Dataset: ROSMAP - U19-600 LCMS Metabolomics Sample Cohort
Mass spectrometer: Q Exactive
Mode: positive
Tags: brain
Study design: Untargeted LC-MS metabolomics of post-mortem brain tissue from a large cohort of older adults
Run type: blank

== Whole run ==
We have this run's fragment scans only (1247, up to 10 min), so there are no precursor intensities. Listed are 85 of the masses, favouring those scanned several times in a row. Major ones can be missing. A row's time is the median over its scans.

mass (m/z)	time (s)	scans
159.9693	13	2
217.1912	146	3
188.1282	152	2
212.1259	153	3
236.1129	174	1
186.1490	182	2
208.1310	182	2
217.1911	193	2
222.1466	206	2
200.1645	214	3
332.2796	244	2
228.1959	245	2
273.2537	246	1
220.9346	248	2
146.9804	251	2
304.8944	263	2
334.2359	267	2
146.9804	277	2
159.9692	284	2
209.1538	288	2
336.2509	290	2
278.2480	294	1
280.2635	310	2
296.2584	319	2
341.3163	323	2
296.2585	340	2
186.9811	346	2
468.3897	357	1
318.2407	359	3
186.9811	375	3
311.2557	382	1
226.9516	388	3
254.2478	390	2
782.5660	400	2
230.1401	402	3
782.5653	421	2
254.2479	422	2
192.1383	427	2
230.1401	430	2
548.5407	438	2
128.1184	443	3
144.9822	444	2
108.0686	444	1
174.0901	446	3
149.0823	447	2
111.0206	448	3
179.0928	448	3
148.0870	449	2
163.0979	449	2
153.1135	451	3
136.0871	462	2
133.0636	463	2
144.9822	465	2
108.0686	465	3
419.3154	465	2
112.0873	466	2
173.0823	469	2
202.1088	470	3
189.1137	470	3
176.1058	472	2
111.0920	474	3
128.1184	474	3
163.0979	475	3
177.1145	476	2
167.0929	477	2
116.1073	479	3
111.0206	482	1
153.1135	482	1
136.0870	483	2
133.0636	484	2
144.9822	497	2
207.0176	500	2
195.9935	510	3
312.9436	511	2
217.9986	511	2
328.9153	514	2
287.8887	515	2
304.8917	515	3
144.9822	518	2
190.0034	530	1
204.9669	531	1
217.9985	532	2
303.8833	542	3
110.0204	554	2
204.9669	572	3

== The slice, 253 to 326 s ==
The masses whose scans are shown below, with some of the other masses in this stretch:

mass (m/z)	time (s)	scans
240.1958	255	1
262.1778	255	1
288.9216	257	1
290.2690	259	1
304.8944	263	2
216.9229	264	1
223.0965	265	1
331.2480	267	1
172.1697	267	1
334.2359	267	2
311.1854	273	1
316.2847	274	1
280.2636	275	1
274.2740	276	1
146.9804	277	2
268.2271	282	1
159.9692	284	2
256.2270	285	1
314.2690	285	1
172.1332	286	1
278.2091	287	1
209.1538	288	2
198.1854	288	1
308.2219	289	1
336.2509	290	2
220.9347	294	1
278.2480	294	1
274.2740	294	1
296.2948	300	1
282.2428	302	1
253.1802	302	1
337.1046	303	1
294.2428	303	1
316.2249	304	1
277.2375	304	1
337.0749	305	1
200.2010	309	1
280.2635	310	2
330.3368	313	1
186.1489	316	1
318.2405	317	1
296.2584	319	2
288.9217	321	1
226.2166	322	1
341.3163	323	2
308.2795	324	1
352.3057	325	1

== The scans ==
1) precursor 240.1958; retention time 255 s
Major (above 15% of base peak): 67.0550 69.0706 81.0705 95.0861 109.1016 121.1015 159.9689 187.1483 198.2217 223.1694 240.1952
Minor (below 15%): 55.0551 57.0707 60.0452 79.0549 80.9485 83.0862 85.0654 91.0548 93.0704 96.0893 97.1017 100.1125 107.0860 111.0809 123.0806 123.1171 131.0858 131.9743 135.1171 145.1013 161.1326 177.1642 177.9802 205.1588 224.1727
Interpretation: The ion is C14H26NO2+. Estimated probability 0.99.
Peaks: 240.1952 C14H26NO2+ precursor; 223.1694 C14H23O2+ (NH3 lost); 205.1588 C14H21O+ (H2O + NH3 lost); 187.1483 C14H19+ (2 H2O + NH3 lost); 177.1642 C13H21+ (CH5NO2 lost); 161.1326 C12H17+; 145.1013 C11H13+; 135.1171 C10H15+; 131.0858 C10H11+; 123.1171 C9H15+; 123.0806 C8H11O+; 121.1015 C9H13+; 111.0809 C7H11O+; 109.1016 C8H13+; 107.0860 C8H11+; 97.1017 C7H13+; 95.0861 C7H11+; 93.0704 C7H9+; 91.0548 C7H7+; 85.0654 C5H9O+; 83.0862 C6H11+; 81.0705 C6H9+; 79.0549 C6H7+; 69.0706 C5H9+; 67.0550 C5H7+; 57.0707 C4H9+; 55.0551 C4H7+

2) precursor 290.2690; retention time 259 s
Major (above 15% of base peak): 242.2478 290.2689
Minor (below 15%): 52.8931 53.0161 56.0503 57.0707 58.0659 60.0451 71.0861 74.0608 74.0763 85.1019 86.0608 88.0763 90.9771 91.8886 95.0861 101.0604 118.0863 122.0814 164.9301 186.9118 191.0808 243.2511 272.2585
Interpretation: The ion is C16H36NO3+. Estimated probability 0.99. Likely class: Organonitrogen compounds.
Peaks: 290.2689 C16H36NO3+ precursor; 272.2585 C16H34NO2+ (H2O lost); 242.2478 C15H32NO+ (CH4O2 lost); 122.0814 C4H12NO3+; 118.0863 C5H12NO2+; 101.0604 C5H9O2+; 95.0861 C7H11+; 88.0763 C4H10NO+; 86.0608 C4H8NO+; 85.1019 C6H13+; 74.0608 C3H8NO+; 71.0861 C5H11+; 60.0451 C2H6NO+; 58.0659 C3H8N+; 57.0707 C4H9+; 56.0503 C3H6N+

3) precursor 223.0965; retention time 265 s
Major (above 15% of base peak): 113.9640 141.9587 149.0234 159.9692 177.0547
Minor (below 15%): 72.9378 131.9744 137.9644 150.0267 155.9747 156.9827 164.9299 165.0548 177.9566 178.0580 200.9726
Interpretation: C12H14O4, seen as [M+H]+; assigned to Diethyl phthalate, CCOC(=O)c1ccccc1C(=O)OCC. Estimated probability 0.95. Likely class: Benzene and substituted derivatives.
Peaks: 177.0547 C10H9O3+ (C2H6O lost); 149.0234 C8H5O3+ (C4H10O lost)
Ranked candidates for C12H14O4 [M+H]+: Diethyl phthalate, CCOC(=O)c1ccccc1C(=O)OCC: 0.95; not listed: 0.05

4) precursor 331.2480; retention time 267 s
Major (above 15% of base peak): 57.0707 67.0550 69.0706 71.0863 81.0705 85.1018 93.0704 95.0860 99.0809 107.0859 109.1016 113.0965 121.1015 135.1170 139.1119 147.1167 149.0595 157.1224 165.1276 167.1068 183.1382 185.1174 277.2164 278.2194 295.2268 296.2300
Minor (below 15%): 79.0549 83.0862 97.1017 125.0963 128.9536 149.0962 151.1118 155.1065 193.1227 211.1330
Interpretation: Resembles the [M+H]+ spectrum of FA 18:1;O2 (m/z 315.2530); the precursor differs by +O. Ion C18H35O5+, neutral C18H34O5. Suggests an extra oxygen (hydroxylated or oxidized form). Treat the relationship as a lead only.
Peaks: 295.2268 C18H31O3+ (2 H2O lost); 277.2164 C18H29O2+ (3 H2O lost); 183.1382 C11H19O2+; 167.1068 C10H15O2+; 165.1276 C11H17O+; 151.1118 C10H15O+; 149.0962 C10H13O+; 149.0595 C9H9O2+; 147.1167 C11H15+; 139.1119 C9H15O+; 135.1170 C10H15+; 125.0963 C8H13O+; 121.1015 C9H13+; 113.0965 C7H13O+; 109.1016 C8H13+; 107.0859 C8H11+; 99.0809 C6H11O+; 97.1017 C7H13+; 95.0860 C7H11+; 93.0704 C7H9+; 85.1018 C6H13+; 83.0862 C6H11+; 81.0705 C6H9+; 79.0549 C6H7+; 71.0863 C5H11+; 69.0706 C5H9+; 67.0550 C5H7+; 57.0707 C4H9+

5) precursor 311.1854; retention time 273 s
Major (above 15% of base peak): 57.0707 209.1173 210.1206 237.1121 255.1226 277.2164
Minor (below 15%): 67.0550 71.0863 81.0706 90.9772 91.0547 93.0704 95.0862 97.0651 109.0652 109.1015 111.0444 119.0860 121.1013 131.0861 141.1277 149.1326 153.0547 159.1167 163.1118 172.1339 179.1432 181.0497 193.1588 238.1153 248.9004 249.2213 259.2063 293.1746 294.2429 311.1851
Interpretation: Ion formula probably C17H27O5+. Estimated probability 0.83.
Peaks: 311.1851 C17H27O5+ precursor; 293.1746 C17H25O4+ (H2O lost); 255.1226 C13H19O5+ (C4H8 lost); 237.1121 C13H17O4+ (C4H10O lost); 209.1173 C12H17O3+; 193.1588 C13H21O+; 181.0497 C9H9O4+; 179.1432 C12H19O+; 153.0547 C8H9O3+; 149.1326 C11H17+; 141.1277 C9H17O+; 121.1013 C9H13+; 119.0860 C9H11+; 109.0652 C7H9O+; 95.0862 C7H11+; 93.0704 C7H9+; 81.0706 C6H9+; 71.0863 C5H11+; 67.0550 C5H7+; 57.0707 C4H9+

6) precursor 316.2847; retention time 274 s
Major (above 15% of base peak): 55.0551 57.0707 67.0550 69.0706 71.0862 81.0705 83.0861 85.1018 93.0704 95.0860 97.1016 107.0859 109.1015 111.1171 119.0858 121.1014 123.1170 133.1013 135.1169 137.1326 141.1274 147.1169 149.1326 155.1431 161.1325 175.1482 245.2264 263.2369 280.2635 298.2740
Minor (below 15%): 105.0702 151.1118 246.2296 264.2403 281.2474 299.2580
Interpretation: The ion is C18H38NO3+. Estimated probability 1.00.
Peaks: 299.2580 C18H35O3+ (NH3 lost); 298.2740 C18H36NO2+ (H2O lost); 281.2474 C18H33O2+ (H2O + NH3 lost); 280.2635 C18H34NO+ (2 H2O lost); 263.2369 C18H31O+ (2 H2O + NH3 lost); 245.2264 C18H29+; 161.1325 C12H17+; 155.1431 C10H19O+; 151.1118 C10H15O+; 149.1326 C11H17+; 147.1169 C11H15+; 141.1274 C9H17O+; 137.1326 C10H17+; 135.1169 C10H15+; 133.1013 C10H13+; 123.1170 C9H15+; 121.1014 C9H13+; 119.0858 C9H11+; 111.1171 C8H15+; 109.1015 C8H13+; 107.0859 C8H11+; 105.0702 C8H9+; 97.1016 C7H13+; 95.0860 C7H11+; 93.0704 C7H9+; 85.1018 C6H13+; 83.0861 C6H11+; 81.0705 C6H9+; 71.0862 C5H11+; 69.0706 C5H9+; 67.0550 C5H7+; 57.0707 C4H9+; 55.0551 C4H7+

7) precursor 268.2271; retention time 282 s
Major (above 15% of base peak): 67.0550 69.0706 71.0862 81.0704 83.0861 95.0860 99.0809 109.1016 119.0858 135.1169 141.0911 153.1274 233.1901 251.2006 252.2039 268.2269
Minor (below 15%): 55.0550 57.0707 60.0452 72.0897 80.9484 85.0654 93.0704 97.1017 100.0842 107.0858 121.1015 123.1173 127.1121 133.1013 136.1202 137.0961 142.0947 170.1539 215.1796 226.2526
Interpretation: The ion is C16H30NO2+. Estimated probability 0.96.
Peaks: 268.2269 C16H30NO2+ precursor; 251.2006 C16H27O2+ (NH3 lost); 233.1901 C16H25O+ (H2O + NH3 lost); 215.1796 C16H23+ (2 H2O + NH3 lost); 170.1539 C10H20NO+ (C6H10O lost); 153.1274 C10H17O+; 141.0911 C8H13O2+; 137.0961 C9H13O+; 135.1169 C10H15+; 133.1013 C10H13+; 127.1121 C8H15O+; 123.1173 C9H15+; 121.1015 C9H13+; 119.0858 C9H11+; 109.1016 C8H13+; 107.0858 C8H11+; 99.0809 C6H11O+; 97.1017 C7H13+; 95.0860 C7H11+; 93.0704 C7H9+; 85.0654 C5H9O+; 83.0861 C6H11+; 81.0704 C6H9+; 71.0862 C5H11+; 69.0706 C5H9+; 67.0550 C5H7+; 60.0452 C2H6NO+; 57.0707 C4H9+; 55.0550 C4H7+

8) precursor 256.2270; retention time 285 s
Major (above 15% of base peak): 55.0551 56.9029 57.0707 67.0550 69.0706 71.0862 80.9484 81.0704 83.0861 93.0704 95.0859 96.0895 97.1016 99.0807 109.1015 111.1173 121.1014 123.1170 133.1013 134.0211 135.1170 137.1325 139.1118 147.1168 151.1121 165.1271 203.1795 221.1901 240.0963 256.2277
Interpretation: The ion is C15H30NO2+. Estimated probability 1.00.
Peaks: 256.2277 C15H30NO2+ precursor; 221.1901 C15H25O+ (H2O + NH3 lost); 203.1795 C15H23+ (2 H2O + NH3 lost); 139.1118 C9H15O+; 137.1325 C10H17+; 135.1170 C10H15+; 133.1013 C10H13+; 123.1170 C9H15+; 121.1014 C9H13+; 111.1173 C8H15+; 109.1015 C8H13+; 99.0807 C6H11O+; 97.1016 C7H13+; 95.0859 C7H11+; 93.0704 C7H9+; 83.0861 C6H11+; 81.0704 C6H9+; 71.0862 C5H11+; 69.0706 C5H9+; 67.0550 C5H7+; 57.0707 C4H9+; 55.0551 C4H7+

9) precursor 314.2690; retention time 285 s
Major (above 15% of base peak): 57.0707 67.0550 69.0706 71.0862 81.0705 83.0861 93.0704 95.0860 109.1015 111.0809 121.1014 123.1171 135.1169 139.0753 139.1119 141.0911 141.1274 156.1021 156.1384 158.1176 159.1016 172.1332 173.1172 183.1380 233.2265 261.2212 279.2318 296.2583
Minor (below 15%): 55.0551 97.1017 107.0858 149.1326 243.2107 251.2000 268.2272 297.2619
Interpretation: The ion is C18H36NO3+. Estimated probability 1.00.
Peaks: 296.2583 C18H34NO2+ (H2O lost); 279.2318 C18H31O2+ (H2O + NH3 lost); 268.2272 C16H30NO2+ (C2H6O lost); 261.2212 C18H29O+ (2 H2O + NH3 lost); 243.2107 C18H27+; 233.2265 C17H29+; 183.1380 C11H19O2+; 173.1172 C9H17O3+; 172.1332 C9H18NO2+; 159.1016 C8H15O3+; 158.1176 C8H16NO2+; 156.1384 C9H18NO+; 156.1021 C8H14NO2+; 149.1326 C11H17+; 141.1274 C9H17O+; 141.0911 C8H13O2+; 139.1119 C9H15O+; 139.0753 C8H11O2+; 135.1169 C10H15+; 123.1171 C9H15+; 121.1014 C9H13+; 111.0809 C7H11O+; 109.1015 C8H13+; 107.0858 C8H11+; 97.1017 C7H13+; 95.0860 C7H11+; 93.0704 C7H9+; 83.0861 C6H11+; 81.0705 C6H9+; 71.0862 C5H11+; 69.0706 C5H9+; 67.0550 C5H7+; 57.0707 C4H9+; 55.0551 C4H7+

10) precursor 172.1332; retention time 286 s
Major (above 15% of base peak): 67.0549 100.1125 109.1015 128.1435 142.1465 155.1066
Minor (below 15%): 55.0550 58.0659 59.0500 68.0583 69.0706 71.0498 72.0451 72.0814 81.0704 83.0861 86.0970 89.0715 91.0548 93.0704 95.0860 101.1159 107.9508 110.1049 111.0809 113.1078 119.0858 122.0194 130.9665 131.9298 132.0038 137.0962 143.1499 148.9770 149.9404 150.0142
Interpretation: The ion is C9H18NO2+. Estimated probability 1.00.
Peaks: 155.1066 C9H15O2+ (NH3 lost); 137.0962 C9H13O+ (H2O + NH3 lost); 119.0858 C9H11+ (2 H2O + NH3 lost); 111.0809 C7H11O+ (C2H7NO lost); 109.1015 C8H13+ (CH5NO2 lost); 95.0860 C7H11+ (C2H7NO2 lost); 83.0861 C6H11+ (C3H7NO2 lost); 67.0549 C5H7+

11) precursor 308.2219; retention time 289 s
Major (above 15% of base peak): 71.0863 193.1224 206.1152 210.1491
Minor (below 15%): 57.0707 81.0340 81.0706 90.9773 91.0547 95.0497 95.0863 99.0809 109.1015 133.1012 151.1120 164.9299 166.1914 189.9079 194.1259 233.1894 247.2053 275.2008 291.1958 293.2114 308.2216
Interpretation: Ion formula probably C18H30NO3+. This ion alone may not settle the call. Estimated probability 0.78.
Peaks: 308.2216 C18H30NO3+ precursor; 291.1958 C18H27O3+ (NH3 lost); 210.1491 C12H20NO2+ (C6H10O lost); 193.1224 C12H17O2+; 151.1120 C10H15O+; 133.1012 C10H13+; 109.1015 C8H13+; 99.0809 C6H11O+; 95.0863 C7H11+; 95.0497 C6H7O+; 91.0547 C7H7+; 81.0706 C6H9+; 81.0340 C5H5O+; 71.0863 C5H11+; 57.0707 C4H9+

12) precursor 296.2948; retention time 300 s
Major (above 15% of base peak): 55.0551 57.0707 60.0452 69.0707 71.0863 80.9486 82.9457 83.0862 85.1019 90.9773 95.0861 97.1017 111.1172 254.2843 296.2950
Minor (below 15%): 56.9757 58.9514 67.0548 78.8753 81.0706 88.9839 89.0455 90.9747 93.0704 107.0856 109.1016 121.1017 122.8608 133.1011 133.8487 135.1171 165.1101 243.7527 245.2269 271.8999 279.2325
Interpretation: The ion is C19H38NO+. Estimated probability 0.99.
Peaks: 296.2950 C19H38NO+ precursor; 254.2843 C17H36N+ (C2H2O lost); 135.1171 C10H15+; 133.1011 C10H13+; 121.1017 C9H13+; 111.1172 C8H15+; 109.1016 C8H13+; 107.0856 C8H11+; 97.1017 C7H13+; 95.0861 C7H11+; 93.0704 C7H9+; 85.1019 C6H13+; 83.0862 C6H11+; 81.0706 C6H9+; 71.0863 C5H11+; 69.0707 C5H9+; 67.0548 C5H7+; 60.0452 C2H6NO+; 57.0707 C4H9+; 55.0551 C4H7+

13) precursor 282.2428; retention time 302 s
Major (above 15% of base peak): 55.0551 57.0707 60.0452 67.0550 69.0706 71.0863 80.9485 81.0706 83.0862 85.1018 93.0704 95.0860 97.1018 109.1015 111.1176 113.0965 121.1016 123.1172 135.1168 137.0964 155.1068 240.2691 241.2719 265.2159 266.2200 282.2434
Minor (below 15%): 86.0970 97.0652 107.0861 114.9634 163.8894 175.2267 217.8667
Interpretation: The ion is C17H32NO2+. Estimated probability 0.97.
Peaks: 282.2434 C17H32NO2+ precursor; 155.1068 C9H15O2+; 137.0964 C9H13O+; 135.1168 C10H15+; 123.1172 C9H15+; 121.1016 C9H13+; 113.0965 C7H13O+; 111.1176 C8H15+; 109.1015 C8H13+; 107.0861 C8H11+; 97.1018 C7H13+; 97.0652 C6H9O+; 95.0860 C7H11+; 93.0704 C7H9+; 86.0970 C5H12N+; 85.1018 C6H13+; 83.0862 C6H11+; 81.0706 C6H9+; 71.0863 C5H11+; 69.0706 C5H9+; 67.0550 C5H7+; 60.0452 C2H6NO+; 57.0707 C4H9+; 55.0551 C4H7+

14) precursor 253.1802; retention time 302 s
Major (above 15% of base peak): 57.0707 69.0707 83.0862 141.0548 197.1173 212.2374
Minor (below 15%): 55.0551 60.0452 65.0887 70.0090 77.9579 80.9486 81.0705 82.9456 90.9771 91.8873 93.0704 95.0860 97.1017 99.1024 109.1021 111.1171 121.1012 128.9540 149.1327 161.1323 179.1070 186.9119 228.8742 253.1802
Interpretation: Likely formula C15H24O3 ([M+H]+, ion C15H25O3+). Estimated probability 0.94.
Peaks: 253.1802 C15H25O3+ precursor; 197.1173 C11H17O3+ (C4H8 lost); 179.1070 C11H15O2+ (C4H10O lost); 161.1323 C12H17+ (C3H8O3 lost); 149.1327 C11H17+; 141.0548 C7H9O3+; 121.1012 C9H13+; 111.1171 C8H15+; 109.1021 C8H13+; 97.1017 C7H13+; 95.0860 C7H11+; 93.0704 C7H9+; 83.0862 C6H11+; 81.0705 C6H9+; 69.0707 C5H9+; 57.0707 C4H9+; 55.0551 C4H7+

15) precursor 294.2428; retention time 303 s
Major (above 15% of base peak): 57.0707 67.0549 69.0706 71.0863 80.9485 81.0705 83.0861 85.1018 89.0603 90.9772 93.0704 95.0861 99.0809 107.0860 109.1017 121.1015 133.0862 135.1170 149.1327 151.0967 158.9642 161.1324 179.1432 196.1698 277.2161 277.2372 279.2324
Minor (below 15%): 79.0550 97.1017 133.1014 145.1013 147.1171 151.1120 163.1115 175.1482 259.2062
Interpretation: The ion is C18H32NO2+. Estimated probability 1.00.
Peaks: 277.2161 C18H29O2+ (NH3 lost); 259.2062 C18H27O+ (H2O + NH3 lost); 196.1698 C12H22NO+ (C6H10O lost); 179.1432 C12H19O+; 175.1482 C13H19+; 163.1115 C11H15O+; 161.1324 C12H17+; 151.1120 C10H15O+; 149.1327 C11H17+; 147.1171 C11H15+; 145.1013 C11H13+; 135.1170 C10H15+; 133.1014 C10H13+; 121.1015 C9H13+; 109.1017 C8H13+; 107.0860 C8H11+; 99.0809 C6H11O+; 97.1017 C7H13+; 95.0861 C7H11+; 93.0704 C7H9+; 85.1018 C6H13+; 83.0861 C6H11+; 81.0705 C6H9+; 79.0550 C6H7+; 71.0863 C5H11+; 69.0706 C5H9+; 67.0549 C5H7+; 57.0707 C4H9+

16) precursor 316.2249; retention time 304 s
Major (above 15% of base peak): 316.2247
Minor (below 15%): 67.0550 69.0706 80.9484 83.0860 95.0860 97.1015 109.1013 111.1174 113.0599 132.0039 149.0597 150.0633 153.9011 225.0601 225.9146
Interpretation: The ion is C18H31NNaO2+. This ion alone may not settle the call. Estimated probability 0.98.
Peaks: 316.2247 C18H31NNaO2+ precursor; 149.0597 C9H9O2+; 113.0599 C6H9O2+; 111.1174 C8H15+; 109.1013 C8H13+; 97.1015 C7H13+; 95.0860 C7H11+; 83.0860 C6H11+; 69.0706 C5H9+; 67.0550 C5H7+

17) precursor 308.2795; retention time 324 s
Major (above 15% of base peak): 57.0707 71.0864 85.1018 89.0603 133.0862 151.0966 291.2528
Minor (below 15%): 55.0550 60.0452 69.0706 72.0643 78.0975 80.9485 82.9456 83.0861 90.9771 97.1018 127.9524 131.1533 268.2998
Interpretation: Likely formula C16H34O4 ([M+NH4]+, ion C16H38NO4+). Estimated probability 0.97. Likely class: Organooxygen compounds.
Peaks: 151.0966 C6H15O4+; 97.1018 C7H13+; 85.1018 C6H13+; 83.0861 C6H11+; 71.0864 C5H11+; 69.0706 C5H9+; 57.0707 C4H9+; 55.0550 C4H7+
Ranked candidates for C16H34O4 [M+NH4]+: 2-[2-(2-decoxyethoxy)ethoxy]ethanol, CCCCCCCCCCOCCOCCOCCO: 0.49; 2-[2-[2-(8-methylnonoxy)ethoxy]ethoxy]ethanol, CC(C)CCCCCCCOCCOCCOCCO: 0.14; 2-[2-[2-(3-methylnonoxy)ethoxy]ethoxy]ethanol, CCCCCCC(C)CCOCCOCCOCCO: 0.06; 2-[2-[2-(7-methylnonoxy)ethoxy]ethoxy]ethanol, CCC(C)CCCCCCOCCOCCOCCO: 0.04; not listed: 0.27

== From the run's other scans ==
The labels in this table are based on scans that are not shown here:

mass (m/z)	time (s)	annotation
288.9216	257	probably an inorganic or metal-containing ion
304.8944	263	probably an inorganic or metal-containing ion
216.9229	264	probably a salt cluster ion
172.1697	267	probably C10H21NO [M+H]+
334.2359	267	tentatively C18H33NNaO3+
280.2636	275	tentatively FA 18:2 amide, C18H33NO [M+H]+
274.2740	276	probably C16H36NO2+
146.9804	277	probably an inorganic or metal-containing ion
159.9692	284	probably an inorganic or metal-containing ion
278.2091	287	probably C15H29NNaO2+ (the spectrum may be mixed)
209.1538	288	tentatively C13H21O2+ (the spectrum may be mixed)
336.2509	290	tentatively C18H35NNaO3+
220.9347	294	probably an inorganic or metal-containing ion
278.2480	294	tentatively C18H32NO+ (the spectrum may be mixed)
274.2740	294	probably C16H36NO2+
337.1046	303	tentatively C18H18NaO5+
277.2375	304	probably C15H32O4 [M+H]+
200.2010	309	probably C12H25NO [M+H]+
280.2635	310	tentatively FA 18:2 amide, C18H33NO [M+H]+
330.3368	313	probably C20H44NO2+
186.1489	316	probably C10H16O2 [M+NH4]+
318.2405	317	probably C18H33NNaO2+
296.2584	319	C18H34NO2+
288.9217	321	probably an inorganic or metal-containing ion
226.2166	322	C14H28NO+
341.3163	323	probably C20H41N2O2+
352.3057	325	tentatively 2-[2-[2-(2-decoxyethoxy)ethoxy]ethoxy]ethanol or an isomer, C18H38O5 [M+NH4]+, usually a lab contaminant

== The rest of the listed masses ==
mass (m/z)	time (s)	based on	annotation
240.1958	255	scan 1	C14H26NO2+
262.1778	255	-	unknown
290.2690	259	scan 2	C16H36NO3+
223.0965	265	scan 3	Diethyl phthalate, C12H14O4 [M+H]+, usually a lab contaminant
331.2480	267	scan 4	probably C18H34O5 [M+H]+
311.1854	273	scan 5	tentatively C17H27O5+
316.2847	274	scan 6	C18H38NO3+
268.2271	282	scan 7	C16H30NO2+
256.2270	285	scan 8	C15H30NO2+
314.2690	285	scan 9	C18H36NO3+
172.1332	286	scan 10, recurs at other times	C9H18NO2+ (perhaps background, or a peak's tail)
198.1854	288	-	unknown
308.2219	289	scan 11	tentatively C18H30NO3+
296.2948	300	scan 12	C19H38NO+
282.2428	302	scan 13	C17H32NO2+
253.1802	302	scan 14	probably C15H24O3 [M+H]+
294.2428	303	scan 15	C18H32NO2+
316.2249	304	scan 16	probably C18H31NNaO2+
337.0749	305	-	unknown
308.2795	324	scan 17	probably C16H34O4 [M+NH4]+